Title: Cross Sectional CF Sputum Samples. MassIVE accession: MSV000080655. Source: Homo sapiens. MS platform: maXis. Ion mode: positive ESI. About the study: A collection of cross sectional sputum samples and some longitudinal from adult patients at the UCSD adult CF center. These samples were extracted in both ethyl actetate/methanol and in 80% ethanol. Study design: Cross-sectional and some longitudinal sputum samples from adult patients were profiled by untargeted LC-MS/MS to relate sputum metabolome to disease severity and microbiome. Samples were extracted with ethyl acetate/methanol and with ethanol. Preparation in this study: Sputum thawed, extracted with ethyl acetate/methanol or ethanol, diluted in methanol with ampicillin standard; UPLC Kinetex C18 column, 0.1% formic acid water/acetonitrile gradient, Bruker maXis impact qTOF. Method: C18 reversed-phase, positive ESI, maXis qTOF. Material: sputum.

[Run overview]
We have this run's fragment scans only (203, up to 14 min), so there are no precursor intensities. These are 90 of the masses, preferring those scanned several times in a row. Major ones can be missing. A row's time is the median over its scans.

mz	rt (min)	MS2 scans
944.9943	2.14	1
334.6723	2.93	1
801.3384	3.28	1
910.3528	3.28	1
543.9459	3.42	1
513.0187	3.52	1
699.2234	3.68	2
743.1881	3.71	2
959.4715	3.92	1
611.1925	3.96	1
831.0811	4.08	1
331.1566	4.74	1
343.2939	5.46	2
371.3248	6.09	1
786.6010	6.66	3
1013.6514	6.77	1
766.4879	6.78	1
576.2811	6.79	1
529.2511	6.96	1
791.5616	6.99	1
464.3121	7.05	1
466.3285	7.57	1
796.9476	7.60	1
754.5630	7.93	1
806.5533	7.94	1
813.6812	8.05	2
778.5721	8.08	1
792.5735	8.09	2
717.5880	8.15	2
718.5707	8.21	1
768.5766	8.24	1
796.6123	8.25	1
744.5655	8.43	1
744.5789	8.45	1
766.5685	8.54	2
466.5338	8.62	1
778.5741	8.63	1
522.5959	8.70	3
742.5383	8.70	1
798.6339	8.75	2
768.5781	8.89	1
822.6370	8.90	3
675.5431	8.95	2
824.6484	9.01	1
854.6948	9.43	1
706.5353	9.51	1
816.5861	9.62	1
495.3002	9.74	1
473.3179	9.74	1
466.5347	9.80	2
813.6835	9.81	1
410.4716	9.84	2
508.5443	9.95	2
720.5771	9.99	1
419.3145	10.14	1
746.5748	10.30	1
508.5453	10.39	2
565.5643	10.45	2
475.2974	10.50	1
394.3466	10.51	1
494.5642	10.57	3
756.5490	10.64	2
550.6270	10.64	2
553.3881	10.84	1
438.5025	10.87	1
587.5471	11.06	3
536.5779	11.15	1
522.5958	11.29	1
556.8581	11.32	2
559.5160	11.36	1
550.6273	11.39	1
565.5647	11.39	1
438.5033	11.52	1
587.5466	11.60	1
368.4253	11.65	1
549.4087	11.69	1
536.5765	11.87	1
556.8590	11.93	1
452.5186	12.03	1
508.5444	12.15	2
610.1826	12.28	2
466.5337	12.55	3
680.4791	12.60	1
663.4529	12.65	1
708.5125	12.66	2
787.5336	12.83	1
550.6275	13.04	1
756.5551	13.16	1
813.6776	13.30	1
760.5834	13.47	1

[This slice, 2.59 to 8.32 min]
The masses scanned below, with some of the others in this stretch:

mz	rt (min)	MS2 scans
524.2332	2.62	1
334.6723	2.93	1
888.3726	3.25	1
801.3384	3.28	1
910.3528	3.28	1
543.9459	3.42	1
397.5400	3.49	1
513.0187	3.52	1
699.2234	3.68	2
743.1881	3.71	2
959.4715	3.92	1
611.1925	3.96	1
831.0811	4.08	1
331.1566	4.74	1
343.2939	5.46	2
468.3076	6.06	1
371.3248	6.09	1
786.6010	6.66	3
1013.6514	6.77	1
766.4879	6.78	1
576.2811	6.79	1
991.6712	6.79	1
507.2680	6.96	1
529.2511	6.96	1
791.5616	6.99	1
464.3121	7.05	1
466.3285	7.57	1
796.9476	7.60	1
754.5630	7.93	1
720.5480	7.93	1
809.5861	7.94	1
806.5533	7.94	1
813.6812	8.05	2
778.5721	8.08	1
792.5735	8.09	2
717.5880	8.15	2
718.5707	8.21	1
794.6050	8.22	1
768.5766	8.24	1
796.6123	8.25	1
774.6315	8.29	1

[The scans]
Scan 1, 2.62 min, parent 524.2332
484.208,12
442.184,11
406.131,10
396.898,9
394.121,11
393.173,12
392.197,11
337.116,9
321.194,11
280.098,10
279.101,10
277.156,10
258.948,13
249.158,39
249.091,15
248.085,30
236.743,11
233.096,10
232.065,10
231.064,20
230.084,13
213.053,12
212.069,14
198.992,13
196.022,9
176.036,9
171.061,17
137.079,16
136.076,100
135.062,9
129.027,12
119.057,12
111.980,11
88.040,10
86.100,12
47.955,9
Low-mass fragments fit 136.076 C8H10NO+, 88.040 C3H6NO2+. Commonly read as 136.076 (tyrosine immonium), though other structures fit.

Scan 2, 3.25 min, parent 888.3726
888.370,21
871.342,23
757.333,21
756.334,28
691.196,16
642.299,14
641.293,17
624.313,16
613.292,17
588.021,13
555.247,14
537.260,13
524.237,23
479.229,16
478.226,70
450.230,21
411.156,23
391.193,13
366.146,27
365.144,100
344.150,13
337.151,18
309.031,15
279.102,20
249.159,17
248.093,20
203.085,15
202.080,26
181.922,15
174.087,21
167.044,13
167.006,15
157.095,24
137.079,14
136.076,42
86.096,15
Ion C39H54N9O15+, likely [M+H]+ of C39H53N9O15; structure open. This scan alone may not settle the call. (p = 0.77).
Possible structures for C39H53N9O15 [M+H]+ (probability):
- 10% CC(C)CC(NC(=O)C(Cc1ccc(O)cc1)NC(=O)C(CC(N)=O)NC(=O)C(N)CO)C(=O)NC(Cc1ccc(O)cc1)C(=O)NC(CC(=O)O)C(=O)NC(CC(N)=O)C(=O)O (in silico)
- 90% not listed
Annotated peaks:
- 86.096: C5H12N+
- 136.076: C8H10NO+
- 167.044: C7H7N2O3+
- 174.087: C6H12N3O3+
- 203.085: C16H11+
- 249.159: C14H21N2O2+
- 691.196: C27H31N8O14+
- 871.342: C39H51N8O15+
- 888.370: C39H54N9O15+ precursor

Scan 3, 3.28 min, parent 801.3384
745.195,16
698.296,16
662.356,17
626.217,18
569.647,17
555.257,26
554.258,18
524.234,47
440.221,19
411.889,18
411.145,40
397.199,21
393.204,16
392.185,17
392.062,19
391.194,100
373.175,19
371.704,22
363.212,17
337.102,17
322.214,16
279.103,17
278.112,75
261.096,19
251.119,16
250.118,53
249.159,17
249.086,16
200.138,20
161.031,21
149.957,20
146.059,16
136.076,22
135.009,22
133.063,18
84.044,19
Ion C36H49N8O13+, likely [M+H]+ of C36H48N8O13; structure open. This scan alone may not settle the call. (p = 0.80).
Annotated peaks:
- 84.044: C4H6NO+
- 133.063: C7H7N3+•
- 136.076: C8H10NO+
- 146.059: C7H6N4+•
- 249.159: C14H21N2O2+
- 250.118: C12H16N3O3+
- 278.112: C13H16N3O4+
- 662.356: C34H46N8O6+•

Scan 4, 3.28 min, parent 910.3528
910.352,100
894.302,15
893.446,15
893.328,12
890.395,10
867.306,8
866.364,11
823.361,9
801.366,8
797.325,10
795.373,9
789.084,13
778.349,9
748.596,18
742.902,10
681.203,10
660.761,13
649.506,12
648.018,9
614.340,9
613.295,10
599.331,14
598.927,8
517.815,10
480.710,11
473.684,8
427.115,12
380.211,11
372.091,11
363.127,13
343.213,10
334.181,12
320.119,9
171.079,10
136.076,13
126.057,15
Appears at about the same time as scan 2, and the two masses fit one molecule, C39H53N9O15, as [M+H]+ there and [M+Na]+ here. So this ion is probably C39H53N9NaO15+.
Annotated peaks:
- 136.076: C8H10NO+
- 866.364: C38H53N9NaO13+
- 867.306: C36H46N9NaO15+•
- 893.328: C39H50N8NaO15+
- 910.352: C39H53N9NaO15+ precursor

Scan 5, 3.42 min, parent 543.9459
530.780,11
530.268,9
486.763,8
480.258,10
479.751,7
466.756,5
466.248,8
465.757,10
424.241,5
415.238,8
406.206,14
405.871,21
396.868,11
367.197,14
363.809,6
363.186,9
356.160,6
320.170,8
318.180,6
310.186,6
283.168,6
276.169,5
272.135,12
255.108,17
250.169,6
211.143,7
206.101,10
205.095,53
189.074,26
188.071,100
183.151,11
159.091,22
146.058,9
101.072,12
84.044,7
Low-mass fragments fit 159.091 C10H11N2+, 84.044 C4H6NO+. Commonly read as 159.091 (tryptophan immonium), though other structures fit.

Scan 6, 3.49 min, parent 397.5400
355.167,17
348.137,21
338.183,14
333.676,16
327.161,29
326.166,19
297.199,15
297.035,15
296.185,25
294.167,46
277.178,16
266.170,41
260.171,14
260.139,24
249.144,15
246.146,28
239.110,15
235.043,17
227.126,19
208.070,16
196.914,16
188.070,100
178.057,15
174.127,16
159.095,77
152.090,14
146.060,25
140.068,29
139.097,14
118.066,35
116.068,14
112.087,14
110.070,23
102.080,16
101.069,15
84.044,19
Low-mass fragments fit 118.066 C8H8N+, 84.044 C4H6NO+. Commonly read as 84.044 (glutamate or glutamine fragment), though other structures fit.

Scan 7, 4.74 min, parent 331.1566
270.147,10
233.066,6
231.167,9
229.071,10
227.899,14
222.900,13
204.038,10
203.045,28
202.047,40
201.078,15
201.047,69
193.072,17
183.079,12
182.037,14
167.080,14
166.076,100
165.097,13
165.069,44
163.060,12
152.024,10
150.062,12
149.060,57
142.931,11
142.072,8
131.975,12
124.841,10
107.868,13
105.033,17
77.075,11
Ion C19H24ClN2O+, likely [M+H]+ of C19H23ClN2O; structure open.

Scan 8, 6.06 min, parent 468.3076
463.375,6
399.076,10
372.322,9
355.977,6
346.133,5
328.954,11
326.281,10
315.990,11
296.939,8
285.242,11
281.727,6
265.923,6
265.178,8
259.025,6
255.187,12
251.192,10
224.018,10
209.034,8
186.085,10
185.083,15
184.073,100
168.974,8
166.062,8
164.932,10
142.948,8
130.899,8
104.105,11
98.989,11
The ion is C22H47NO7P+. (p = 0.99). Class: Glycerophospholipids.
Annotated peaks:
- 166.062: C5H13NO3P+
- 185.083: C12H11NO+•
- 285.242: C17H33O3+

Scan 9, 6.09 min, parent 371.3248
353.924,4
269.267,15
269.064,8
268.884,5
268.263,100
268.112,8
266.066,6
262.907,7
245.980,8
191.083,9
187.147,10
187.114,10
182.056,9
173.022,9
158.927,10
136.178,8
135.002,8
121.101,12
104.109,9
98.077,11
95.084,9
The ion is C21H43N2O3+. This scan alone may not settle the call. (p = 0.95).
Annotated peaks:
- 95.084: C7H11+
- 121.101: C9H13+
- 187.147: C14H19+
- 268.263: C17H34NO+

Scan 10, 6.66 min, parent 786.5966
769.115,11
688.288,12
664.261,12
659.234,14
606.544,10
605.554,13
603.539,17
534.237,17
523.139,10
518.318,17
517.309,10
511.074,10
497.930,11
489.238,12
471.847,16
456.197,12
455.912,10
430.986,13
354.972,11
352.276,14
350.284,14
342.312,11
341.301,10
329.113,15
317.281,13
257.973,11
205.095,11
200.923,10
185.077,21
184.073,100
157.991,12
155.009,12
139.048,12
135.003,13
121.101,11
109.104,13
Fragments are those of a phosphatidylcholine. Mass fits PC 36:2, C44H84NO8P, as [M+H]+. Sum composition; the individual chains are not resolved.
Annotated peaks:
- 121.101: C9H13+
- 329.113: C15H22O6P+
- 606.544: C38H72NO4+

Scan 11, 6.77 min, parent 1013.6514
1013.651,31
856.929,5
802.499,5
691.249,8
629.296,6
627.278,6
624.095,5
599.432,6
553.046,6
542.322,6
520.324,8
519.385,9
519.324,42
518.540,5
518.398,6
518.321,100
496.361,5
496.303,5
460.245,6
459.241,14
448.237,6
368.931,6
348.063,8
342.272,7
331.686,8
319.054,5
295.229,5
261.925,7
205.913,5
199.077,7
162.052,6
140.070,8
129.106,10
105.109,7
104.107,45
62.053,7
The ion is C48H100N2NaO14P2+. Another ion of the same compound would help confirm this. (p = 0.91).
Annotated peaks:
- 104.107: C5H14NO+
- 140.070: C7H10NO2+
- 1013.651: C48H100N2NaO14P2+ precursor

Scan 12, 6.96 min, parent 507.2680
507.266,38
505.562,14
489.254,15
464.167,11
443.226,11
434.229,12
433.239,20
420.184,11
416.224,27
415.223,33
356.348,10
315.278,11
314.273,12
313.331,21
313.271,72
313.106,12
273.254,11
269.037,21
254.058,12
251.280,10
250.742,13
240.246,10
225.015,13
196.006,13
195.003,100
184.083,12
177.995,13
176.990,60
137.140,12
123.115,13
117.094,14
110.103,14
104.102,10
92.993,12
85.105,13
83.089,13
Ion formula probably C22H45NaO9P+.

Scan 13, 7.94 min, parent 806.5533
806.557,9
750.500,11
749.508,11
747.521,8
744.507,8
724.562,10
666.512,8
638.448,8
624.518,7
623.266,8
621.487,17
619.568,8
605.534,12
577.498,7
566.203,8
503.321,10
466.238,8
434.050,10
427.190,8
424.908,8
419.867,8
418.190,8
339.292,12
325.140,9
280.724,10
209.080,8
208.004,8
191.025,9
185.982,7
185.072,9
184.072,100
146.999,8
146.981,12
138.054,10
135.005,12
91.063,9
Ion formula probably C42H81NO11P+. (p = 0.57).
Annotated peaks:
- 209.080: C11H13O4+
- 325.140: C13H26O7P+
- 339.292: C24H37N+•
- 466.238: C17H41NO11P+
- 605.534: C35H73O7+
- 619.568: C40H75O4+
- 624.518: C37H70NO6+
- 747.521: C40H76O10P+
- 806.557: C42H81NO11P+ precursor

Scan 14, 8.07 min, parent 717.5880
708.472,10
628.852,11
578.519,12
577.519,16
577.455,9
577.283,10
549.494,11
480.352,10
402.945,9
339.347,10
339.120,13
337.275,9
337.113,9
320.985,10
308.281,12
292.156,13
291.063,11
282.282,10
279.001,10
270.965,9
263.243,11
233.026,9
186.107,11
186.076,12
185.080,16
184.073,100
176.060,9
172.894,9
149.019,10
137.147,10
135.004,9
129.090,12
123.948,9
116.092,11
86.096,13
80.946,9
Fragments are those of a sphingomyelin. Mass fits SM 35:1;O2, C40H81N2O6P, as [M+H]+.
Annotated peaks:
- 86.096: C5H12N+
- 129.090: C7H13O2+
- 549.494: C38H63NO+•
- 577.455: C32H66O6P+

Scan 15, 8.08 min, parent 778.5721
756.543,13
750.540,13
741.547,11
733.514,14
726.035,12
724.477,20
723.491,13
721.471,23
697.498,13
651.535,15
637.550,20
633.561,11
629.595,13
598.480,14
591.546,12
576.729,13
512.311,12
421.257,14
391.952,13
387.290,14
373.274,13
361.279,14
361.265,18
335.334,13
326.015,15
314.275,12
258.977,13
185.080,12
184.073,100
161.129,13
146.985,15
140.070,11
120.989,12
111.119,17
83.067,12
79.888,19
Ion formula probably C45H81NO7P+.

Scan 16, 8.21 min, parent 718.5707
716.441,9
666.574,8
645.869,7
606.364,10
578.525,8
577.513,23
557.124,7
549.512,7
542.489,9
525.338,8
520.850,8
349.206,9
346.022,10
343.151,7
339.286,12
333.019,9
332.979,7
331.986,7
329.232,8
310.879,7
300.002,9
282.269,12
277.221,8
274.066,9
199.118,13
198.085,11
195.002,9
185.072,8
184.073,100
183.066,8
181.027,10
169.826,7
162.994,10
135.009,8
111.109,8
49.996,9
Level 3: PC O-32:1 | C40H80NO7P | [M+H]+.
Annotated peaks:
- 183.066: C9H11O4+
- 578.525: C33H73NO4P+

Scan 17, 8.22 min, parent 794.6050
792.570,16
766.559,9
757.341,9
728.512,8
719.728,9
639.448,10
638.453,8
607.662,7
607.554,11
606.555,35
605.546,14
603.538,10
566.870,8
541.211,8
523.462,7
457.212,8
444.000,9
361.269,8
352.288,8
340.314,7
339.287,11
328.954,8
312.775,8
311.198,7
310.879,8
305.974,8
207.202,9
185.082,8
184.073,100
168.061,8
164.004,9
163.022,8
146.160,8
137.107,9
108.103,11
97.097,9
[M+H]+ of PC O-38:5, C46H84NO7P (rule-based lipid annotation).
Annotated peaks:
- 185.082: C9H13O4+
- 339.287: C21H39O3+
- 603.538: C39H71O4+
- 606.555: C35H77NO4P+
- 638.453: C36H65NO6P+

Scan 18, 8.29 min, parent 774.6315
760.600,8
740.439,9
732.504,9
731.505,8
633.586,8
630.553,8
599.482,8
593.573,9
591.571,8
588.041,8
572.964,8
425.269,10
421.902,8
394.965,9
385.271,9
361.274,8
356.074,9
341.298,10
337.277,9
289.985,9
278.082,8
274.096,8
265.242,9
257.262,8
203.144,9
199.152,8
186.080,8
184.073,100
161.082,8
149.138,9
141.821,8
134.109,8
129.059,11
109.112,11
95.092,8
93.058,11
[M+H]+ of PC O-36:1, C44H88NO7P (rule-based lipid annotation).
Annotated peaks:
- 93.058: C6H7N+•
- 161.082: C7H13O4+
- 203.144: C14H19O+
- 361.274: C23H37O3+
- 385.271: C18H42O6P+
- 591.571: C39H75O3+
- 599.482: C35H68O5P+

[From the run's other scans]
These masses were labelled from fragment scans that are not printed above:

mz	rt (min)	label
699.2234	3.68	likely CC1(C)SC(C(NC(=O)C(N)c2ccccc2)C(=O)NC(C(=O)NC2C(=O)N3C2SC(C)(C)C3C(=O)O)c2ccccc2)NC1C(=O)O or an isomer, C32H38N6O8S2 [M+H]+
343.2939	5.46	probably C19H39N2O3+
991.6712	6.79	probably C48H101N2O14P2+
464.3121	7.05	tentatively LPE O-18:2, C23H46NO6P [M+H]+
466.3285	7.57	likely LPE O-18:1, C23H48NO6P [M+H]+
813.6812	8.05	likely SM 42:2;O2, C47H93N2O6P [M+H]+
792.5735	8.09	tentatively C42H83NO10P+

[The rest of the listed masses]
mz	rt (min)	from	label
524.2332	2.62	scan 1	unlabelled
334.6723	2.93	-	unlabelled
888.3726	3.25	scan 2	probably C39H53N9O15 [M+H]+
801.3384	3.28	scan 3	probably C36H48N8O13 [M+H]+
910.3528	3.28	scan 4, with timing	probably [M+Na]+ of the molecule that gives 888.3726 (C39H53N9O15)
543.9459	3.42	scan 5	unlabelled
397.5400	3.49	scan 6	unlabelled
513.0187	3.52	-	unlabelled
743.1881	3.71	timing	probably [M+2Na-H]+ of the molecule that gives 699.2234 (C32H38N6O8S2)
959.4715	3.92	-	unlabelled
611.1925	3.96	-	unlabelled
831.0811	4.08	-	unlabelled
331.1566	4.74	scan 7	probably C19H23ClN2O [M+H]+
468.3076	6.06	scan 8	C22H47NO7P+
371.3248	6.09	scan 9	probably C21H43N2O3+
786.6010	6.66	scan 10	PC 36:2, C44H84NO8P [M+H]+
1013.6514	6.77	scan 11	probably C48H100N2NaO14P2+
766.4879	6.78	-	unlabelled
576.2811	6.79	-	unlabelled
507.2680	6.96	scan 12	tentatively C22H45NaO9P+
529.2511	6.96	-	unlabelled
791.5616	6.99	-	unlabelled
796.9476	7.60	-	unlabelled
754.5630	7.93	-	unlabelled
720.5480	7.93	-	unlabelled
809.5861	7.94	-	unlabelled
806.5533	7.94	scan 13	tentatively C42H81NO11P+
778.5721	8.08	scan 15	tentatively C45H81NO7P+
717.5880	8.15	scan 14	SM 35:1;O2, C40H81N2O6P [M+H]+
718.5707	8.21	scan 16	PC O-32:1, C40H80NO7P [M+H]+
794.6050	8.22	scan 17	PC O-38:5, C46H84NO7P [M+H]+
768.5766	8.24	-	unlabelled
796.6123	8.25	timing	probably [M+Na]+ of the molecule that gives 774.6315 (PC O-36:1)
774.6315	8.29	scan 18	PC O-36:1, C44H88NO7P [M+H]+

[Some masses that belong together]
- At 3.25 min, 2 masses probably come from one molecule, C39H53N9O15: 888.3726 [M+H]+ and 910.3528 [M+Na]+.
- At 3.68 min, 2 masses probably come from one molecule, likely CC1(C)SC(C(NC(=O)C(N)c2ccccc2)C(=O)NC(C(=O)NC2C(=O)N3C2SC(C)(C)C3C(=O)O)c2ccccc2)NC1C(=O)O or an isomer (C32H38N6O8S2): 699.2234 [M+H]+ and 743.1881 [M+2Na-H]+.
- At 8.29 min, 2 masses probably come from one molecule, PC O-36:1 (C44H88NO7P): 774.6315 [M+H]+ and 796.6123 [M+Na]+.